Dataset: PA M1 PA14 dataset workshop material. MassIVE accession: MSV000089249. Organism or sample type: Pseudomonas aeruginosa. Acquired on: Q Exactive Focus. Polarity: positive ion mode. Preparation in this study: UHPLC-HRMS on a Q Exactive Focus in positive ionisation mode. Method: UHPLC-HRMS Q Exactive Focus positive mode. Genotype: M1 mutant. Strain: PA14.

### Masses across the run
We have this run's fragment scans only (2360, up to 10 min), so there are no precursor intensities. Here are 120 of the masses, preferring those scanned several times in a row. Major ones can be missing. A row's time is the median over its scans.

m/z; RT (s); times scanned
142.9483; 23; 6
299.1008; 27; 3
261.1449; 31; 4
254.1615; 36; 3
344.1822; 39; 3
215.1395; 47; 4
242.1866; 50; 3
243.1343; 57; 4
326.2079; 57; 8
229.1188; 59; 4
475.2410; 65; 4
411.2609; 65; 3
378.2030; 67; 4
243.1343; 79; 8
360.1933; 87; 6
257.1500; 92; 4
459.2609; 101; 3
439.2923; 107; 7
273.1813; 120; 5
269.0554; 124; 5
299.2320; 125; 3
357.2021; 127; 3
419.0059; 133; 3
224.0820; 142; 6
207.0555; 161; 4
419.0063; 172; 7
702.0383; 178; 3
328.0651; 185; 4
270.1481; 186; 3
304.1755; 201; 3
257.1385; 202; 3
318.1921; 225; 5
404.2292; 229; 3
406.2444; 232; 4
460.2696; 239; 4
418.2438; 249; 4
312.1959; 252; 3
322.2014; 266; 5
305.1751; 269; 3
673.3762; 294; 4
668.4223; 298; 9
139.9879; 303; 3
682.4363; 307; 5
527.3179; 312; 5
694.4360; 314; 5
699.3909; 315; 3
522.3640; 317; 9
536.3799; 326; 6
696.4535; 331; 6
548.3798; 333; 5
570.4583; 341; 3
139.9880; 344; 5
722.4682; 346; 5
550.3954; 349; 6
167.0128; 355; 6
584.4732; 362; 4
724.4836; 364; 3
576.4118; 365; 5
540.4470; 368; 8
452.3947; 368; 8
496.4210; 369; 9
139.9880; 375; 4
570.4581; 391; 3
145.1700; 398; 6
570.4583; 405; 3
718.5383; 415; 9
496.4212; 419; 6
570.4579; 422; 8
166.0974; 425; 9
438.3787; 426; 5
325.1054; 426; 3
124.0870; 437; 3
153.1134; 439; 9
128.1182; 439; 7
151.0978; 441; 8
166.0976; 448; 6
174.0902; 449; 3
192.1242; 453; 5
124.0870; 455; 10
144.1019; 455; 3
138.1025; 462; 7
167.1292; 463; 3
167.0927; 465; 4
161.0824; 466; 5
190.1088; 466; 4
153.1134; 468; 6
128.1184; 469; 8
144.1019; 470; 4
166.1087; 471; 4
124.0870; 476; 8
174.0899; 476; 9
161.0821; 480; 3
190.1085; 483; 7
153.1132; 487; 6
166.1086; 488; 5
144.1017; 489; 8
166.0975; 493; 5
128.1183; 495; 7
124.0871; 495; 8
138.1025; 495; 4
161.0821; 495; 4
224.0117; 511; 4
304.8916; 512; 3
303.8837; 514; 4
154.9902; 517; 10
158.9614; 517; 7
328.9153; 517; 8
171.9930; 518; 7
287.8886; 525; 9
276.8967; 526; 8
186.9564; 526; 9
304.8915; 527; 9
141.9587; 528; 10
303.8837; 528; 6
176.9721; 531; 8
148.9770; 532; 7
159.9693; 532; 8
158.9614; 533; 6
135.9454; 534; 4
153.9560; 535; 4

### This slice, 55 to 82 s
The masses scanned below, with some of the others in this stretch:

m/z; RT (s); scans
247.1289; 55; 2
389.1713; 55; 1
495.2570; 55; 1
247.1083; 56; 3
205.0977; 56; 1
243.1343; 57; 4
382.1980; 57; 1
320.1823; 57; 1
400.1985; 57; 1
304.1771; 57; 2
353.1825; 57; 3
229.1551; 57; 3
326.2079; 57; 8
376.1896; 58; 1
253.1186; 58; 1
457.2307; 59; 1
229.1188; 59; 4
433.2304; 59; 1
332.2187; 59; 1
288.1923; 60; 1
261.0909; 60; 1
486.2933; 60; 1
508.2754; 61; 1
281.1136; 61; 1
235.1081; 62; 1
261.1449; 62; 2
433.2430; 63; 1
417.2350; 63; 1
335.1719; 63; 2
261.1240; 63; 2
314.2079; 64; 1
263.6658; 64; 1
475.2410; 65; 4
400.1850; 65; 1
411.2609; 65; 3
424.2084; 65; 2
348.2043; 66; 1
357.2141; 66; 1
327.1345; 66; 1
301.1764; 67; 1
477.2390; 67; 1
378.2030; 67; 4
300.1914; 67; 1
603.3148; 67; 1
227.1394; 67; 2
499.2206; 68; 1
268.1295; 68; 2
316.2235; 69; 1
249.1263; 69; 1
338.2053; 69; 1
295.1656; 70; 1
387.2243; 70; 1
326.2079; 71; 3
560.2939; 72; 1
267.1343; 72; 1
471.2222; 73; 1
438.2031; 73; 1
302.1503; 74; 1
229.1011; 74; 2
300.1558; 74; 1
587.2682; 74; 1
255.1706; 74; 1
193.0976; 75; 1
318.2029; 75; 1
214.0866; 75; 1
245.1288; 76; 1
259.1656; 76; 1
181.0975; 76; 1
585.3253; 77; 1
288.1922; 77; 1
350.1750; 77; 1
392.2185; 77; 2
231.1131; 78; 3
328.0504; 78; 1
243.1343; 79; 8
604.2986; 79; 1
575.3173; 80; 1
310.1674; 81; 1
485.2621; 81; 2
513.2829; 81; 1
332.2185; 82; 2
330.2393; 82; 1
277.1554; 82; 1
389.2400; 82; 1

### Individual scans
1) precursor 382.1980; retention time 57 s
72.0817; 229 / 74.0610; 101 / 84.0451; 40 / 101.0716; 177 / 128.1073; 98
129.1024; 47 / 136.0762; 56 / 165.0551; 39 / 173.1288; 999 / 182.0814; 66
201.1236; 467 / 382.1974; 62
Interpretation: [M+H]+ of C18H27N3O6; a weak lead is Thr-Val-Tyr, CC(C)C(NC(=O)C(N)C(C)O)C(=O)NC(Cc1ccc(O)cc1)C(=O)O or something close to it. (p = 0.52).
Fragment ions: m/z 382.1974 precursor; m/z 201.1236 C9H17N2O3+; m/z 182.0814 C9H12NO3+; m/z 173.1288 C8H17N2O2+; m/z 136.0762 C8H10NO+; m/z 129.1024 C6H13N2O+; m/z 128.1073 C7H14NO+; m/z 101.0716 C4H9N2O+; m/z 84.0451 C4H6NO+; m/z 74.0610 C3H8NO+; m/z 72.0817 C4H10N+
Structure candidates for C18H27N3O6 [M+H]+, most likely first: Thr-Val-Tyr, CC(C)C(NC(=O)C(N)C(C)O)C(=O)NC(Cc1ccc(O)cc1)C(=O)O: 0.20; Val-Thr-Tyr, CC(C)C(N)C(=O)NC(C(=O)NC(Cc1ccc(O)cc1)C(=O)O)C(C)O: 0.05; Ser-Ile-Tyr, CCC(C)C(NC(=O)C(N)CO)C(=O)NC(Cc1ccc(O)cc1)C(=O)O: 0.05; not listed: 0.70

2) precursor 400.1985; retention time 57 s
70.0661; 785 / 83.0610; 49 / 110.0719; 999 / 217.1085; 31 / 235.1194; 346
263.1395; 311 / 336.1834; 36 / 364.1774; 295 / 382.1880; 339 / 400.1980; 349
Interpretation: [M+H]+ of C20H25N5O4; probably NC(Cc1cnc[nH]1)C(=O)N1CCCC1C(=O)NC(Cc1ccccc1)C(=O)O or a near isomer. (p = 0.77).
Fragment ions: m/z 400.1980 precursor; m/z 382.1880 C20H24N5O3+; m/z 364.1774 C20H22N5O2+; m/z 263.1395 C14H19N2O3+; m/z 235.1194 C11H15N4O2+; m/z 110.0719 C5H8N3+; m/z 83.0610 C4H7N2+; m/z 70.0661 C4H8N+

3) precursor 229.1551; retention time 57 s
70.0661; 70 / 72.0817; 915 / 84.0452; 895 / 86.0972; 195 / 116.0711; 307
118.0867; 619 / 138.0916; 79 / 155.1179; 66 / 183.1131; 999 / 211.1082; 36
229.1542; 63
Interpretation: Likely formula C11H20N2O3 ([M+H]+, ion C11H21N2O3+). (p = 0.74).
Fragment ions: m/z 229.1542 precursor; m/z 183.1131 C9H15N2O2+; m/z 155.1179 C8H15N2O+; m/z 138.0916 C8H12NO+; m/z 118.0867 C5H12NO2+; m/z 116.0711 C5H10NO2+; m/z 86.0972 C5H12N+; m/z 84.0452 C4H6NO+; m/z 72.0817 C4H10N+; m/z 70.0661 C4H8N+

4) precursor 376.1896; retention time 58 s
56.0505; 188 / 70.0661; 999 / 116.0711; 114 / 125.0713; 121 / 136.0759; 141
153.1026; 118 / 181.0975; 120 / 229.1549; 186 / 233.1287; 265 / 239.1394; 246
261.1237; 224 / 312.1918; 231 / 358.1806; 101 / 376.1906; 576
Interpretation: Likely formula C16H29N3O5S ([M+H]+, ion C16H30N3O5S+). (p = 0.72).
Fragment ions: m/z 376.1906 precursor; m/z 358.1806 C16H28N3O4S+; m/z 312.1918 C15H26N3O4+; m/z 261.1237 C14H17N2O3+; m/z 239.1394 C12H19N2O3+; m/z 233.1287 C13H17N2O2+; m/z 229.1549 C11H21N2O3+; m/z 181.0975 C9H13N2O2+; m/z 153.1026 C8H13N2O+; m/z 136.0759 C8H10NO+; m/z 125.0713 C6H9N2O+; m/z 116.0711 C5H10NO2+; m/z 70.0661 C4H8N+; m/z 56.0505 C3H6N+

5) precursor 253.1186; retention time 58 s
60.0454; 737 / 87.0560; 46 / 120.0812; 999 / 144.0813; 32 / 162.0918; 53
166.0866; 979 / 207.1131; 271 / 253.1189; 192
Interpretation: [M+H]+ of C12H16N2O4: Ser-phe, NC(CO)C(=O)NC(Cc1ccccc1)C(=O)O, or an isomer much like it. (p = 0.94). Class: Carboxylic acids and derivatives.
Fragment ions: m/z 253.1189 precursor; m/z 207.1131 C11H15N2O2+; m/z 166.0866 C9H12NO2+; m/z 162.0918 C10H12NO+; m/z 120.0812 C8H10N+; m/z 87.0560 C3H7N2O+; m/z 60.0454 C2H6NO+

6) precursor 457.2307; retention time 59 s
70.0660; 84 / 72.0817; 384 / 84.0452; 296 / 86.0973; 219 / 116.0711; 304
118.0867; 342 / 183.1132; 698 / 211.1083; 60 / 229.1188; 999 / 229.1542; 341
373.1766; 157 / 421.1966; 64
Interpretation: Tentative composition C20H33N4O8+. (p = 0.58).
Fragment ions: m/z 229.1188 C10H17N2O4+; m/z 211.1083 C10H15N2O3+; m/z 183.1132 C9H15N2O2+; m/z 118.0867 C5H12NO2+; m/z 116.0711 C5H10NO2+; m/z 86.0973 C5H12N+; m/z 84.0452 C4H6NO+; m/z 72.0817 C4H10N+; m/z 70.0660 C4H8N+

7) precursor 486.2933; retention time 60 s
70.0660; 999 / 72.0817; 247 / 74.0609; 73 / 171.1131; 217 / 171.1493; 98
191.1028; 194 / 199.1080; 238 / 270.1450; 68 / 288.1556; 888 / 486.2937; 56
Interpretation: Fragments with one fitting formula: 171.1131 C8H15N2O2+, 74.0609 C3H8NO+. No confident formula. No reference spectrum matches.

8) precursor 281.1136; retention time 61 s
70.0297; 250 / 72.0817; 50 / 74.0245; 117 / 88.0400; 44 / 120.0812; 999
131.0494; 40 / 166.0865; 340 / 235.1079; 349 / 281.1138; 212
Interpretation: [M+H]+ of C13H16N2O5; best candidate, uncertain: beta-aspartyl-phenylalanine, NC(CC(=O)NC(Cc1ccccc1)C(=O)O)C(=O)O. (p = 0.62).
Fragment ions: m/z 281.1138 precursor; m/z 235.1079 C12H15N2O3+; m/z 166.0865 C9H12NO2+; m/z 120.0812 C8H10N+; m/z 88.0400 C3H6NO2+; m/z 74.0245 C2H4NO2+; m/z 72.0817 C4H10N+; m/z 70.0297 C3H4NO+
Structure candidates for C13H16N2O5 [M+H]+, most likely first: beta-aspartyl-phenylalanine, NC(CC(=O)NC(Cc1ccccc1)C(=O)O)C(=O)O: 0.62; Asp-Phe, NC(CC(=O)O)C(=O)NC(Cc1ccccc1)C(=O)O: 0.05; not listed: 0.33

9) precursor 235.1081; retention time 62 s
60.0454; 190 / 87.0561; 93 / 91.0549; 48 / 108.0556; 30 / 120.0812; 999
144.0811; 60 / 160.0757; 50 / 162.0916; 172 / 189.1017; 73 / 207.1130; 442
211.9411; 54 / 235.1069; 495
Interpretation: Elutes with scan 5, and together they fit one molecule, C12H16N2O4, as [M+H]+ there and [M+H-H2O]+ here. From this scan alone: [M+H]+ of C12H14N2O3; a weak lead is CYCLO(-PHE-SER), O=C1NC(Cc2ccccc2)C(=O)NC1CO or something close to it. (p = 0.63). Class: Carboxylic acids and derivatives.
Fragment ions: m/z 235.1069 precursor; m/z 207.1130 C11H15N2O2+; m/z 162.0916 C10H12NO+; m/z 160.0757 C10H10NO+; m/z 144.0811 C10H10N+; m/z 120.0812 C8H10N+; m/z 91.0549 C7H7+; m/z 87.0561 C3H7N2O+; m/z 60.0454 C2H6NO+

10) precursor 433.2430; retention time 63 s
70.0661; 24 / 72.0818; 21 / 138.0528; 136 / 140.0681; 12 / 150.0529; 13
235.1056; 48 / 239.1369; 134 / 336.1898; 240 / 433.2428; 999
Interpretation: [M+Na]+ of C20H34N4O5; a weak lead is CC(C)C(N)C(=O)NC(C(=O)N1CCCC1C(=O)N1CCCC1C(=O)O)C(C)C or something close to it. (p = 0.67). Class: Polypeptides.
Fragment ions: m/z 433.2428 precursor; m/z 336.1898 C15H27N3NaO4+; m/z 239.1369 C10H20N2NaO3+; m/z 235.1056 C10H16N2NaO3+; m/z 150.0529 C6H9NNaO2+; m/z 140.0681 C5H11NNaO2+; m/z 138.0528 C5H9NNaO2+; m/z 72.0818 C4H10N+; m/z 70.0661 C4H8N+

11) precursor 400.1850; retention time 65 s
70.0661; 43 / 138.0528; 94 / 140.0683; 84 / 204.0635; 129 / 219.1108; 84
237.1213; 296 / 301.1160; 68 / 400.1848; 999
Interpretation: [M+Na]+ of C19H27N3O5; a weak lead is Val-Pro-Tyr, CC(C)C(N)C(=O)N1CCCC1C(=O)NC(Cc1ccc(O)cc1)C(=O)O or something close to it. (p = 0.61). Class: Carboxylic acids and derivatives.
Fragment ions: m/z 400.1848 precursor; m/z 301.1160 C14H18N2NaO4+; m/z 237.1213 C10H18N2NaO3+; m/z 219.1108 C10H16N2NaO2+; m/z 204.0635 C9H11NNaO3+; m/z 140.0683 C5H11NNaO2+; m/z 138.0528 C5H9NNaO2+; m/z 70.0661 C4H8N+

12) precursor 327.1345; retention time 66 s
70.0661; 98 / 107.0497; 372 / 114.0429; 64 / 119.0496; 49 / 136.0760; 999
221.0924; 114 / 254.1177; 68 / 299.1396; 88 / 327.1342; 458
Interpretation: [M+H]+ of C18H18N2O4; probably O=C1NC(Cc2ccc(O)cc2)C(=O)NC1Cc1ccc(O)cc1 or a near isomer. (p = 0.78).
Fragment ions: m/z 327.1342 precursor; m/z 299.1396 C17H19N2O3+; m/z 254.1177 C16H16NO2+; m/z 221.0924 C11H13N2O3+; m/z 136.0760 C8H10NO+; m/z 119.0496 C8H7O+; m/z 107.0497 C7H7O+; m/z 70.0661 C4H8N+

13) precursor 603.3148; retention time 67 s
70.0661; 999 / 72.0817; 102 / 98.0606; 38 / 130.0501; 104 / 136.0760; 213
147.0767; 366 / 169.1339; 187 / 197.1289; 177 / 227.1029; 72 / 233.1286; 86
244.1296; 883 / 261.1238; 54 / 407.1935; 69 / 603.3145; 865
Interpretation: [M+H]+ of C29H42N6O8; probably CC(C)C(N)C(=O)N1CCCC1C(=O)NC(Cc1ccc(O)cc1)C(=O)N1CCCC1C(=O)NC(CCC(N)=O)C(=O)O or a near isomer. (p = 0.78). Class: Polypeptides.
Fragment ions: m/z 603.3145 precursor; m/z 407.1935 C19H27N4O6+; m/z 261.1238 C14H17N2O3+; m/z 244.1296 C10H18N3O4+; m/z 233.1286 C13H17N2O2+; m/z 227.1029 C10H15N2O4+; m/z 197.1289 C10H17N2O2+; m/z 169.1339 C9H17N2O+; m/z 147.0767 C5H11N2O3+; m/z 136.0760 C8H10NO+; m/z 130.0501 C5H8NO3+; m/z 72.0817 C4H10N+; m/z 70.0661 C4H8N+

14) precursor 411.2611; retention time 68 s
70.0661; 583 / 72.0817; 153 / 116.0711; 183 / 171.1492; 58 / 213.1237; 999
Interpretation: Appears at about the same time as scan 10, and together they fit one molecule, C20H34N4O5, as [M+Na]+ there and [M+H]+ here. [M+H]+ of C20H34N4O5; probably CC(C)C(N)C(=O)NC(C(=O)N1CCCC1C(=O)N1CCCC1C(=O)O)C(C)C or a near isomer. (p = 0.75). Class: Polypeptides.
Fragment ions: m/z 213.1237 C10H17N2O3+; m/z 171.1492 C9H19N2O+; m/z 116.0711 C5H10NO2+; m/z 72.0817 C4H10N+; m/z 70.0661 C4H8N+

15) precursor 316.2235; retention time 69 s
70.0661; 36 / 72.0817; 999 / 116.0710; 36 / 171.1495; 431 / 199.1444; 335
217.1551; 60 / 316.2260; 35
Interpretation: [M+H]+ of C15H29N3O4; probably CC(C)C(N)C(=O)NC(C(=O)NC(C(=O)O)C(C)C)C(C)C or a near isomer. (p = 0.71).
Fragment ions: m/z 316.2260 precursor; m/z 217.1551 C10H21N2O3+; m/z 199.1444 C10H19N2O2+; m/z 171.1495 C9H19N2O+; m/z 72.0817 C4H10N+

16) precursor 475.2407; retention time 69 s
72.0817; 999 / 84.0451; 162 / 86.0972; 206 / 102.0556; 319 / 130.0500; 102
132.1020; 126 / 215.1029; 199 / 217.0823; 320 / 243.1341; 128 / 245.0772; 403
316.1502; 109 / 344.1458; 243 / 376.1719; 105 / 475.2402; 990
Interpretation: Likely formula C20H34N4O9 ([M+H]+, ion C20H35N4O9+). (p = 0.99).
Fragment ions: m/z 475.2402 precursor; m/z 376.1719 C15H26N3O8+; m/z 344.1458 C14H22N3O7+; m/z 316.1502 C13H22N3O6+; m/z 245.0772 C9H13N2O6+; m/z 243.1341 C11H19N2O4+; m/z 217.0823 C8H13N2O5+; m/z 215.1029 C9H15N2O4+; m/z 132.1020 C6H14NO2+; m/z 130.0500 C5H8NO3+; m/z 102.0556 C4H8NO2+; m/z 86.0972 C5H12N+; m/z 84.0451 C4H6NO+; m/z 72.0817 C4H10N+
Structure candidates for C20H34N4O9 [M+H]+, most likely first: CC(C)CC(NC(=O)C(CCC(=O)O)NC(=O)C(CC(=O)O)NC(=O)C(N)C(C)C)C(=O)O (in silico): 0.05; CCC(C)C(NC(=O)C(CCC(=O)O)NC(=O)C(CC(=O)O)NC(=O)C(N)C(C)C)C(=O)O (in silico): 0.05; not listed: 0.90

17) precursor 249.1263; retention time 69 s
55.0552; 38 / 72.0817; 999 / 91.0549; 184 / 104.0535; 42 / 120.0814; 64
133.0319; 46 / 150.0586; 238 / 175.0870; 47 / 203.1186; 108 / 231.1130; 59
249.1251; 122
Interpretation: [M+H]+ of C10H20N2O3S; probably CSCCC(NC(=O)C(N)C(C)C)C(=O)O or a near isomer. (p = 0.72).
Fragment ions: m/z 249.1251 precursor; m/z 150.0586 C5H12NO2S+; m/z 133.0319 C5H9O2S+; m/z 120.0814 C8H10N+; m/z 104.0535 C4H10NS+; m/z 91.0549 C7H7+; m/z 72.0817 C4H10N+

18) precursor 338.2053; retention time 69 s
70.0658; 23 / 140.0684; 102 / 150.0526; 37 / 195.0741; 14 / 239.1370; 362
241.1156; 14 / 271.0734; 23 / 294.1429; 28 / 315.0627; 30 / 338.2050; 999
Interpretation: Appears at about the same time as scan 15, and together they fit one molecule, C15H29N3O4, as [M+H]+ there and [M+Na]+ here. The ion is then C15H29N3NaO4+.
Fragment ions: m/z 338.2050 precursor; m/z 294.1429 C12H21N3NaO4+; m/z 239.1370 C10H20N2NaO3+; m/z 150.0526 C6H9NNaO2+; m/z 140.0684 C5H11NNaO2+; m/z 70.0658 C4H8N+
Structure candidates for C15H29N3O4 [M+Na]+, most likely first: CC(C)C(N)C(=O)NC(C(=O)NC(C(=O)O)C(C)C)C(C)C: 0.35; not listed: 0.65

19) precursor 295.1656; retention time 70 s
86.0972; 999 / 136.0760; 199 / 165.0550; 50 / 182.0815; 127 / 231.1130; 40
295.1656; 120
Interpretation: [M+H]+ of C15H22N2O4; a weak lead is H-Leu-Tyr-OH, CC(C)CC(N)C(=O)NC(Cc1ccc(O)cc1)C(=O)O or something close to it. (p = 0.65).
Fragment ions: m/z 295.1656 precursor; m/z 231.1130 C13H15N2O2+; m/z 182.0815 C9H12NO3+; m/z 165.0550 C9H9O3+; m/z 136.0760 C8H10NO+; m/z 86.0972 C5H12N+

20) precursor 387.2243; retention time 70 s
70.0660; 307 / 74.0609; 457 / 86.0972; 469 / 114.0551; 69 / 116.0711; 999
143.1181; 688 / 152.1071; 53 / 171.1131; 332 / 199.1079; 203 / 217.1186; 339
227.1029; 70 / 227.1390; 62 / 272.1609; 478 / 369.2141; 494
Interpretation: Likely formula C17H30N4O6 ([M+H]+, ion C17H31N4O6+). (p = 1.00).
Fragment ions: m/z 369.2141 C17H29N4O5+; m/z 272.1609 C12H22N3O4+; m/z 227.1390 C11H19N2O3+; m/z 227.1029 C10H15N2O4+; m/z 217.1186 C9H17N2O4+; m/z 199.1079 C9H15N2O3+; m/z 171.1131 C8H15N2O2+; m/z 152.1071 C9H14NO+; m/z 143.1181 C7H15N2O+; m/z 116.0711 C5H10NO2+; m/z 114.0551 C5H8NO2+; m/z 86.0972 C5H12N+; m/z 74.0609 C3H8NO+; m/z 70.0660 C4H8N+

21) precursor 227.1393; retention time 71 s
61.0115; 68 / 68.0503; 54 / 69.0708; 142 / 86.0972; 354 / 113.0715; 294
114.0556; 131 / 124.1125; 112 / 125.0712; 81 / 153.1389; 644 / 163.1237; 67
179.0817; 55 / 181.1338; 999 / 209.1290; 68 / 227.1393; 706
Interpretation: Likely formula C11H18N2O3 ([M+H]+, ion C11H19N2O3+). (p = 0.93). Class: Carboxylic acids and derivatives.
Fragment ions: m/z 227.1393 precursor; m/z 209.1290 C11H17N2O2+; m/z 181.1338 C10H17N2O+; m/z 179.0817 C9H11N2O2+; m/z 163.1237 C10H15N2+; m/z 153.1389 C9H17N2+; m/z 125.0712 C6H9N2O+; m/z 124.1125 C8H14N+; m/z 114.0556 C5H8NO2+; m/z 113.0715 C5H9N2O+; m/z 86.0972 C5H12N+; m/z 69.0708 C5H9+; m/z 68.0503 C4H6N+

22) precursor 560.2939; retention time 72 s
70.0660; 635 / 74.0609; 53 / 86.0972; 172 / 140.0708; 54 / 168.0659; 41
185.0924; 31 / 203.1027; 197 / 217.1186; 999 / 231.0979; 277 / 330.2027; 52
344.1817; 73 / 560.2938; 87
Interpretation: Likely formula C24H41N5O10 ([M+H]+, ion C24H42N5O10+). (p = 1.00).
Fragment ions: m/z 560.2938 precursor; m/z 344.1817 C15H26N3O6+; m/z 330.2027 C15H28N3O5+; m/z 231.0979 C9H15N2O5+; m/z 217.1186 C9H17N2O4+; m/z 203.1027 C8H15N2O4+; m/z 168.0659 C8H10NO3+; m/z 140.0708 C7H10NO2+; m/z 86.0972 C5H12N+; m/z 74.0609 C3H8NO+; m/z 70.0660 C4H8N+
Structure candidates for C24H41N5O10 [M+H]+, most likely first: CCC(C)C(NC(=O)C(CCC(=O)O)NC(=O)C(N)C(C)O)C(=O)N1CCCC1C(=O)NC(C(=O)O)C(C)O (in silico): 0.20; not listed: 0.80

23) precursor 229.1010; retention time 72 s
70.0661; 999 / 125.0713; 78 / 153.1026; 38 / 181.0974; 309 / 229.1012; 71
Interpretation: Likely formula C10H16N2O2S ([M+H]+, ion C10H17N2O2S+). (p = 0.98).
Fragment ions: m/z 229.1012 precursor; m/z 181.0974 C9H13N2O2+; m/z 125.0713 C6H9N2O+; m/z 70.0661 C4H8N+
Structure candidates for C10H16N2O2S [M+H]+, most likely first: cyclo(methionylpropyl), CSCCC1NC(=O)C2CCCN2C1=O: 0.49; not listed: 0.51

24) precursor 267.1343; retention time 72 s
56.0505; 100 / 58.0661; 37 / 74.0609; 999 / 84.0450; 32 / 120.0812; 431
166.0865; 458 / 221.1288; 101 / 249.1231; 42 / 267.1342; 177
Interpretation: Putatively H-Thr-Phe-OH (C13H18N2O4, [M+H]+): CC(O)C(N)C(=O)NC(Cc1ccccc1)C(=O)O.
Fragment ions: m/z 267.1342 precursor; m/z 249.1231 C13H17N2O3+; m/z 221.1288 C12H17N2O2+; m/z 166.0865 C9H12NO2+; m/z 120.0812 C8H10N+ phenylalanine immonium; m/z 84.0450 C4H6NO+; m/z 74.0609 C3H8NO+; m/z 58.0661 C3H8N+; m/z 56.0505 C3H6N+

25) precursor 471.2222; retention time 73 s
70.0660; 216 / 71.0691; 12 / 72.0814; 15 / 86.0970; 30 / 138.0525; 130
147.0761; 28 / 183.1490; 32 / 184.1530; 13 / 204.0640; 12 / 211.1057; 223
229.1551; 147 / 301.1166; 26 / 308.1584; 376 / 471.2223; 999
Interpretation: Tentative composition C22H32N4NaO6+. (p = 0.51).
Fragment ions: m/z 471.2223 precursor; m/z 308.1584 C13H23N3NaO4+; m/z 301.1166 C14H18N2NaO4+; m/z 229.1551 C11H21N2O3+; m/z 211.1057 C8H16N2NaO3+; m/z 183.1490 C10H19N2O+; m/z 147.0761 C5H11N2O3+; m/z 138.0525 C5H9NNaO2+; m/z 86.0970 C5H12N+; m/z 72.0814 C4H10N+; m/z 70.0660 C4H8N+

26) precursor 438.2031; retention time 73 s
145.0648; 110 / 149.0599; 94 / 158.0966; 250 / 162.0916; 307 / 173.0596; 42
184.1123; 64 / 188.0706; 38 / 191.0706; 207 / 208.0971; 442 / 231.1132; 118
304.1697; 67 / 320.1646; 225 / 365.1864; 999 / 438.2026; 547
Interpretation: Likely formula C24H27N3O5 ([M+H]+, ion C24H28N3O5+). (p = 0.98).
Fragment ions: m/z 438.2026 precursor; m/z 365.1864 C22H25N2O3+; m/z 320.1646 C21H22NO2+; m/z 304.1697 C21H22NO+; m/z 231.1132 C13H15N2O2+; m/z 208.0971 C11H14NO3+; m/z 191.0706 C11H11O3+; m/z 184.1123 C13H14N+; m/z 173.0596 C11H9O2+; m/z 162.0916 C10H12NO+; m/z 158.0966 C11H12N+; m/z 149.0599 C9H9O2+; m/z 145.0648 C10H9O+

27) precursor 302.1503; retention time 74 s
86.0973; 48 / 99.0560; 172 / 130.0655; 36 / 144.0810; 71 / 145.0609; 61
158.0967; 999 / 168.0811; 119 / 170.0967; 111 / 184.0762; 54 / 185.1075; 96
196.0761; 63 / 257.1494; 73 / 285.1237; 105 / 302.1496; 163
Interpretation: Likely formula C16H19N3O3 ([M+H]+, ion C16H20N3O3+). (p = 1.00).
Fragment ions: m/z 302.1496 precursor; m/z 285.1237 C16H17N2O3+; m/z 196.0761 C13H10NO+; m/z 185.1075 C12H13N2+; m/z 184.0762 C12H10NO+; m/z 170.0967 C12H12N+; m/z 168.0811 C12H10N+; m/z 158.0967 C11H12N+; m/z 145.0609 C5H9N2O3+; m/z 144.0810 C10H10N+; m/z 99.0560 C4H7N2O+; m/z 86.0973 C5H12N+
Structure candidates for C16H19N3O3 [M+H]+, most likely first: CC(NC(=O)C1Cc2c([nH]c3ccccc23)C(C)N1)C(=O)O (in silico): 0.18; not listed: 0.82

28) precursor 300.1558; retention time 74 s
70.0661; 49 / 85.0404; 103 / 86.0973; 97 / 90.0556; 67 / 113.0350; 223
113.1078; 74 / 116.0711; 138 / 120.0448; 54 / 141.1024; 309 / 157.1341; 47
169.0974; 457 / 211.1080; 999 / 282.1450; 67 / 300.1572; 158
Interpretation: Likely formula C13H21N3O5 ([M+H]+, ion C13H22N3O5+). (p = 0.86).
Fragment ions: m/z 300.1572 precursor; m/z 282.1450 C13H20N3O4+; m/z 211.1080 C10H15N2O3+; m/z 169.0974 C8H13N2O2+; m/z 157.1341 C8H17N2O+; m/z 141.1024 C7H13N2O+; m/z 120.0448 C7H6NO+; m/z 116.0711 C5H10NO2+; m/z 113.1078 C6H13N2+; m/z 113.0350 C4H5N2O2+; m/z 90.0556 C3H8NO2+; m/z 86.0973 C5H12N+; m/z 85.0404 C3H5N2O+; m/z 70.0661 C4H8N+

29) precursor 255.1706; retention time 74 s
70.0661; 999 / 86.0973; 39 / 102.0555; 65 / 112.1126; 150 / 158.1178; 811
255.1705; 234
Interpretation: Likely formula C13H22N2O3 ([M+H]+, ion C13H23N2O3+). (p = 0.77). Class: Carboxylic acids and derivatives.
Fragment ions: m/z 255.1705 precursor; m/z 158.1178 C8H16NO2+; m/z 112.1126 C7H14N+; m/z 102.0555 C4H8NO2+; m/z 70.0661 C4H8N+

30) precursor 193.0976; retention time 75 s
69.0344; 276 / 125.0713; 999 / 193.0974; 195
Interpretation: Likely formula C10H12N2O2 ([M+H]+, ion C10H13N2O2+). (p = 0.86).
Fragment ions: m/z 193.0974 precursor; m/z 125.0713 C6H9N2O+; m/z 69.0344 C4H5O+
Structure candidates for C10H12N2O2 [M+H]+, most likely first: Azetidomonamide B, CC=CC(=O)NC1=CC(=O)C2CCN12: 0.13; not listed: 0.87

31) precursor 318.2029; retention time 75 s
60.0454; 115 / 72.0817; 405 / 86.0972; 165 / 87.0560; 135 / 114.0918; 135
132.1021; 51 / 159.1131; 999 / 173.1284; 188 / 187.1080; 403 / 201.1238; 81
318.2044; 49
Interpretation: Likely formula C14H27N3O5 ([M+H]+, ion C14H28N3O5+). (p = 0.99).
Fragment ions: m/z 318.2044 precursor; m/z 201.1238 C9H17N2O3+; m/z 187.1080 C8H15N2O3+; m/z 173.1284 C8H17N2O2+; m/z 159.1131 C7H15N2O2+; m/z 132.1021 C6H14NO2+; m/z 114.0918 C6H12NO+; m/z 87.0560 C3H7N2O+; m/z 86.0972 C5H12N+; m/z 72.0817 C4H10N+; m/z 60.0454 C2H6NO+
Structure candidates for C14H27N3O5 [M+H]+, most likely first: Ser-Val-Leu, CC(C)CC(NC(=O)C(NC(=O)C(N)CO)C(C)C)C(=O)O: 0.15; Ser-Val-Ile, CCC(C)C(NC(=O)C(NC(=O)C(N)CO)C(C)C)C(=O)O: 0.12; not listed: 0.73

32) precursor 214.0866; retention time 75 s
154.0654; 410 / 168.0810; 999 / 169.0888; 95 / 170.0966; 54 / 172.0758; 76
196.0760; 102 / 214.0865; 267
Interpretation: The ion is C13H12NO2+. (p = 1.00).
Fragment ions: m/z 214.0865 precursor; m/z 196.0760 C13H10NO+; m/z 172.0758 C11H10NO+; m/z 170.0966 C12H12N+; m/z 168.0810 C12H10N+; m/z 154.0654 C11H8N+

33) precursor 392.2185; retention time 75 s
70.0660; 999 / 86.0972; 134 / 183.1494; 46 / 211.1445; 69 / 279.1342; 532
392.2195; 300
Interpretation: [M+H]+ of C20H29N3O5; a weak lead is Ile-Pro-Tyr, CCC(C)C(N)C(=O)N1CCCC1C(=O)NC(Cc1ccc(O)cc1)C(=O)O or something close to it. (p = 0.53). Class: Carboxylic acids and derivatives.
Fragment ions: m/z 392.2195 precursor; m/z 279.1342 C14H19N2O4+; m/z 211.1445 C11H19N2O2+; m/z 183.1494 C10H19N2O+; m/z 86.0972 C5H12N+; m/z 70.0660 C4H8N+
Structure candidates for C20H29N3O5 [M+H]+, most likely first: Ile-Pro-Tyr, CCC(C)C(N)C(=O)N1CCCC1C(=O)NC(Cc1ccc(O)cc1)C(=O)O: 0.29; Leu-Pro-Tyr, CC(C)CC(N)C(=O)N1CCCC1C(=O)NC(Cc1ccc(O)cc1)C(=O)O: 0.15; not listed: 0.56

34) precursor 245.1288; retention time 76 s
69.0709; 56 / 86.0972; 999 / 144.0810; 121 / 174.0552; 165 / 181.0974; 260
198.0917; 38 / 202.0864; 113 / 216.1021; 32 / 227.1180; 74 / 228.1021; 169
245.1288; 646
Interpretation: The ion is C14H17N2O2+. (p = 1.00).
Fragment ions: m/z 245.1288 precursor; m/z 228.1021 C14H14NO2+; m/z 227.1180 C14H15N2O+; m/z 202.0864 C12H12NO2+; m/z 181.0974 C9H13N2O2+; m/z 174.0552 C10H8NO2+; m/z 144.0810 C10H10N+; m/z 86.0972 C5H12N+; m/z 69.0709 C5H9+

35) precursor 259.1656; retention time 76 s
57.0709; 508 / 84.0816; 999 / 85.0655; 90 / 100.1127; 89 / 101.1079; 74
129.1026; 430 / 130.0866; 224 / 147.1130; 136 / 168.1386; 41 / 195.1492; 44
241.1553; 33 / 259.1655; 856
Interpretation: Likely formula C12H22N2O4 ([M+H]+, ion C12H23N2O4+). (p = 0.96).
Fragment ions: m/z 259.1655 precursor; m/z 195.1492 C11H19N2O+; m/z 168.1386 C10H18NO+; m/z 147.1130 C6H15N2O2+; m/z 130.0866 C6H12NO2+; m/z 129.1026 C6H13N2O+; m/z 101.1079 C5H13N2+; m/z 100.1127 C6H14N+; m/z 85.0655 C5H9O+; m/z 84.0816 C5H10N+; m/z 57.0709 C4H9+

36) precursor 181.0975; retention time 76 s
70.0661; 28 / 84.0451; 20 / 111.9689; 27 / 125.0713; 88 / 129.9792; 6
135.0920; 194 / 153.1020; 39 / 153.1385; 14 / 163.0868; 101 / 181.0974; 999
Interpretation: The ion is C9H13N2O2+. May be an in-source fragment. (p = 0.98).
Fragment ions: m/z 181.0974 precursor; m/z 163.0868 C9H11N2O+; m/z 153.1020 C8H13N2O+; m/z 135.0920 C8H11N2+; m/z 125.0713 C6H9N2O+; m/z 84.0451 C4H6NO+; m/z 70.0661 C4H8N+

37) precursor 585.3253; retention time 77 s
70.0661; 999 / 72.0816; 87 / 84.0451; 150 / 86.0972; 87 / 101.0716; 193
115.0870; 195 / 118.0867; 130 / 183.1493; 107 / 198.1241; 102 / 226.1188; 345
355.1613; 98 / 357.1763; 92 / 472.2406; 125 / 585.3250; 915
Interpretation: Likely formula C26H44N6O9 ([M+H]+, ion C26H45N6O9+). (p = 0.99).
Fragment ions: m/z 585.3250 precursor; m/z 472.2406 C20H34N5O8+; m/z 355.1613 C15H23N4O6+; m/z 226.1188 C10H16N3O3+; m/z 198.1241 C9H16N3O2+; m/z 183.1493 C10H19N2O+; m/z 118.0867 C5H12NO2+; m/z 115.0870 C5H11N2O+; m/z 101.0716 C4H9N2O+; m/z 86.0972 C5H12N+; m/z 84.0451 C4H6NO+; m/z 72.0816 C4H10N+; m/z 70.0661 C4H8N+

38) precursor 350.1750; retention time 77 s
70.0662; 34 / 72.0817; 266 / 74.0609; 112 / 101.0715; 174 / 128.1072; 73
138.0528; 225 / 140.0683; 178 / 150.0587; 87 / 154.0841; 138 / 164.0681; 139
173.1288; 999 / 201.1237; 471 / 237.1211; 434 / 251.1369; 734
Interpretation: Likely formula C14H27N3O5S ([M+H]+, ion C14H28N3O5S+). (p = 0.99).
Fragment ions: m/z 201.1237 C9H17N2O3+; m/z 173.1288 C8H17N2O2+; m/z 150.0587 C5H12NO2S+; m/z 128.1072 C7H14NO+; m/z 101.0715 C4H9N2O+; m/z 74.0609 C3H8NO+; m/z 72.0817 C4H10N+
Structure candidates for C14H27N3O5S [M+H]+, most likely first: Thr-Val-Met, CSCCC(NC(=O)C(NC(=O)C(N)C(C)O)C(C)C)C(=O)O: 0.48; not listed: 0.52

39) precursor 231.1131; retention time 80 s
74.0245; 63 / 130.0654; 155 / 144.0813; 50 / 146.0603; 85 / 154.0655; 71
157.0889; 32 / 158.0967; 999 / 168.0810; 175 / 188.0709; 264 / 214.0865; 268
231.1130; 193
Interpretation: Neutral formula C13H14N2O2 ([M+H]+); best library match Tetrahydroharman-3-carboxylic acid, SMILES CC1NC(C(=O)O)Cc2c1[nH]c1ccccc21. No standard was run, so an isomer is possible.
Fragment ions: m/z 231.1130 precursor; m/z 214.0865 C13H12NO2+; m/z 188.0709 C11H10NO2+; m/z 168.0810 C12H10N+; m/z 158.0967 C11H12N+; m/z 154.0655 C11H8N+; m/z 146.0603 C9H8NO+; m/z 144.0813 C10H10N+; m/z 130.0654 C9H8N+ indolylmethyl (quinolinium); m/z 74.0245 C2H4NO2+

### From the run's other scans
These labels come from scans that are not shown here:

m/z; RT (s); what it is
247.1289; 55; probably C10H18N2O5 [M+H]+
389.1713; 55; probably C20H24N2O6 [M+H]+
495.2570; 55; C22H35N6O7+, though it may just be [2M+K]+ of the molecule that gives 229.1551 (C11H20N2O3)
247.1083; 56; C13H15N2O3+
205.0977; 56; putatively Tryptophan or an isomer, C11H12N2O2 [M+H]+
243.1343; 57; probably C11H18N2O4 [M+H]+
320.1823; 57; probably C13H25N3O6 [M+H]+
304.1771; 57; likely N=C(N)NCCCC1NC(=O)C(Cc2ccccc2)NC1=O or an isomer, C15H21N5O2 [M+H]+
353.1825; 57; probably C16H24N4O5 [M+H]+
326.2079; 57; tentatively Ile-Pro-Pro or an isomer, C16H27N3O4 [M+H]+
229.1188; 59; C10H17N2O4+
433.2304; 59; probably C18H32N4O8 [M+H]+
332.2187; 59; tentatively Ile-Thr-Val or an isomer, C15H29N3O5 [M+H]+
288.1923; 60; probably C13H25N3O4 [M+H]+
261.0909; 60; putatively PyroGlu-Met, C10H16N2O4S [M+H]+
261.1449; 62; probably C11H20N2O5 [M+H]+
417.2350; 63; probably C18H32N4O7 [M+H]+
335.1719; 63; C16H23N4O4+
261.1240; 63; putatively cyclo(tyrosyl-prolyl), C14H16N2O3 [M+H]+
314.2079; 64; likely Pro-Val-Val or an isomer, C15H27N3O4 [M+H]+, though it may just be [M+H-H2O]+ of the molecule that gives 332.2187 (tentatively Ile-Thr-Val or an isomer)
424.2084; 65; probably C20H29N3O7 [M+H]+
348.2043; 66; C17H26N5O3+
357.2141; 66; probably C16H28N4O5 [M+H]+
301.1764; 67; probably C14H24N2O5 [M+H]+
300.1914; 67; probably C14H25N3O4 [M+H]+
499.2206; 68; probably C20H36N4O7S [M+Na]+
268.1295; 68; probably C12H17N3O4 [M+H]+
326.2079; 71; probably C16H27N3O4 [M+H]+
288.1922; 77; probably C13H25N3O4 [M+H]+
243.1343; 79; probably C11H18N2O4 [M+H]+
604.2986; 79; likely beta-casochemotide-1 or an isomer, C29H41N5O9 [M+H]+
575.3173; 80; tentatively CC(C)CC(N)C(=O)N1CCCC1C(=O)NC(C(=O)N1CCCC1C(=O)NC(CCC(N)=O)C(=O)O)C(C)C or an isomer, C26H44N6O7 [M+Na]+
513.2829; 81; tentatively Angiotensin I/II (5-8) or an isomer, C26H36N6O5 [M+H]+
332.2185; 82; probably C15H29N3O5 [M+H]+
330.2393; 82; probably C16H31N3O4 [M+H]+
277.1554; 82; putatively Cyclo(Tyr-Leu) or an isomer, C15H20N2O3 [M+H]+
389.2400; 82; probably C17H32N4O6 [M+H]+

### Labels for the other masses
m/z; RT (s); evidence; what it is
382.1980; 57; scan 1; tentatively Thr-Val-Tyr or an isomer, C18H27N3O6 [M+H]+
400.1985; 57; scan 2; likely NC(Cc1cnc[nH]1)C(=O)N1CCCC1C(=O)NC(Cc1ccccc1)C(=O)O or an isomer, C20H25N5O4 [M+H]+
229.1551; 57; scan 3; probably C11H20N2O3 [M+H]+
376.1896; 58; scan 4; probably C16H29N3O5S [M+H]+
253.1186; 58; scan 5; Ser-phe or an isomer, C12H16N2O4 [M+H]+
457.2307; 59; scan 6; tentatively C20H33N4O8+
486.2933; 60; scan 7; unknown
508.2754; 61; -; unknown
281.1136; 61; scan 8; tentatively beta-aspartyl-phenylalanine, C13H16N2O5 [M+H]+
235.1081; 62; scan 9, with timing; tentatively CYCLO(-PHE-SER) or an isomer, C12H14N2O3 [M+H]+, though it may just be [M+H-H2O]+ of the molecule that gives 253.1186 (Ser-phe or an isomer)
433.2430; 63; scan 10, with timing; probably [M+Na]+ of the molecule that gives 411.2609 (C20H34N4O5)
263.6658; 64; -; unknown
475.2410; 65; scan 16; probably C20H34N4O9 [M+H]+
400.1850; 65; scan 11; tentatively Val-Pro-Tyr or an isomer, C19H27N3O5 [M+Na]+
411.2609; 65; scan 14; likely CC(C)C(N)C(=O)NC(C(=O)N1CCCC1C(=O)N1CCCC1C(=O)O)C(C)C or an isomer, C20H34N4O5 [M+H]+
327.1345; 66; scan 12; likely O=C1NC(Cc2ccc(O)cc2)C(=O)NC1Cc1ccc(O)cc1 or an isomer, C18H18N2O4 [M+H]+
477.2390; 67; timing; probably [M+H]+ of the molecule that gives 499.2206 (C20H36N4O7S)
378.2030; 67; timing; probably [M+H]+ of the molecule that gives 400.1850 (tentatively Val-Pro-Tyr or an isomer)
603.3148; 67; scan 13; likely CC(C)C(N)C(=O)N1CCCC1C(=O)NC(Cc1ccc(O)cc1)C(=O)N1CCCC1C(=O)NC(CCC(N)=O)C(=O)O or an isomer, C29H42N6O8 [M+H]+
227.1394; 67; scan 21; probably C11H18N2O3 [M+H]+
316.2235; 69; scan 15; likely CC(C)C(N)C(=O)NC(C(=O)NC(C(=O)O)C(C)C)C(C)C or an isomer, C15H29N3O4 [M+H]+
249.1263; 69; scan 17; likely CSCCC(NC(=O)C(N)C(C)C)C(=O)O or an isomer, C10H20N2O3S [M+H]+
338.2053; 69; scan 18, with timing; probably [M+Na]+ of the molecule that gives 316.2235 (likely CC(C)C(N)C(=O)NC(C(=O)NC(C(=O)O)C(C)C)C(C)C or an isomer)
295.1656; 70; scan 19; tentatively H-Leu-Tyr-OH or an isomer, C15H22N2O4 [M+H]+
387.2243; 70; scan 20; probably C17H30N4O6 [M+H]+
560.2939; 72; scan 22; probably C24H41N5O10 [M+H]+
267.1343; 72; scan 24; putatively H-Thr-Phe-OH, C13H18N2O4 [M+H]+
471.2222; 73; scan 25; tentatively C22H32N4NaO6+
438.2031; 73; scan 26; probably C24H27N3O5 [M+H]+
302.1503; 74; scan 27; probably C16H19N3O3 [M+H]+
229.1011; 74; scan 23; probably C10H16N2O2S [M+H]+
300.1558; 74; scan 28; probably C13H21N3O5 [M+H]+
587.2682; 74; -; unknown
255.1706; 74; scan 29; probably C13H22N2O3 [M+H]+
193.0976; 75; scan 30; probably C10H12N2O2 [M+H]+
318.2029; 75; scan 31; probably C14H27N3O5 [M+H]+
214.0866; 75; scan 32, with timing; probably [M+H-NH3]+ of the molecule that gives 231.1131 (putatively Tetrahydroharman-3-carboxylic acid)
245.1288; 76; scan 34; C14H17N2O2+
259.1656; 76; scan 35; probably C12H22N2O4 [M+H]+
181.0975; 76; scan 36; C9H13N2O2+
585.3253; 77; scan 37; probably C26H44N6O9 [M+H]+
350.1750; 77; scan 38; probably C14H27N3O5S [M+H]+
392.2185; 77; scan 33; tentatively Ile-Pro-Tyr or an isomer, C20H29N3O5 [M+H]+
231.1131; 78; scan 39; putatively Tetrahydroharman-3-carboxylic acid, C13H14N2O2 [M+H]+
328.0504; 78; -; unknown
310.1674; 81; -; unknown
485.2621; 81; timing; probably [2M+H]+ of the molecule that gives 243.1343 (C11H18N2O4)

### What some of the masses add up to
- At 65 s, 2 masses probably come from one molecule, tentatively Val-Pro-Tyr or an isomer (C19H27N3O5): 400.1850 [M+Na]+ and 378.2030 [M+H]+.
- At 65 s, 2 masses probably come from one molecule, likely CC(C)C(N)C(=O)NC(C(=O)N1CCCC1C(=O)N1CCCC1C(=O)O)C(C)C or an isomer (C20H34N4O5): 411.2609 [M+H]+ and 433.2430 [M+Na]+.
- At 68 s, 2 masses probably come from one molecule, C20H36N4O7S: 499.2206 [M+Na]+ and 477.2390 [M+H]+.
- At 69 s, 2 masses probably come from one molecule, likely CC(C)C(N)C(=O)NC(C(=O)NC(C(=O)O)C(C)C)C(C)C or an isomer (C15H29N3O4): 316.2235 [M+H]+ and 338.2053 [M+Na]+.
- At 78 s, 2 masses probably come from one molecule, putatively Tetrahydroharman-3-carboxylic acid (C13H14N2O2): 231.1131 [M+H]+ and 214.0866 [M+H-NH3]+.
- At 79 s, 2 masses probably come from one molecule, C11H18N2O4: 243.1343 [M+H]+ and 485.2621 [2M+H]+.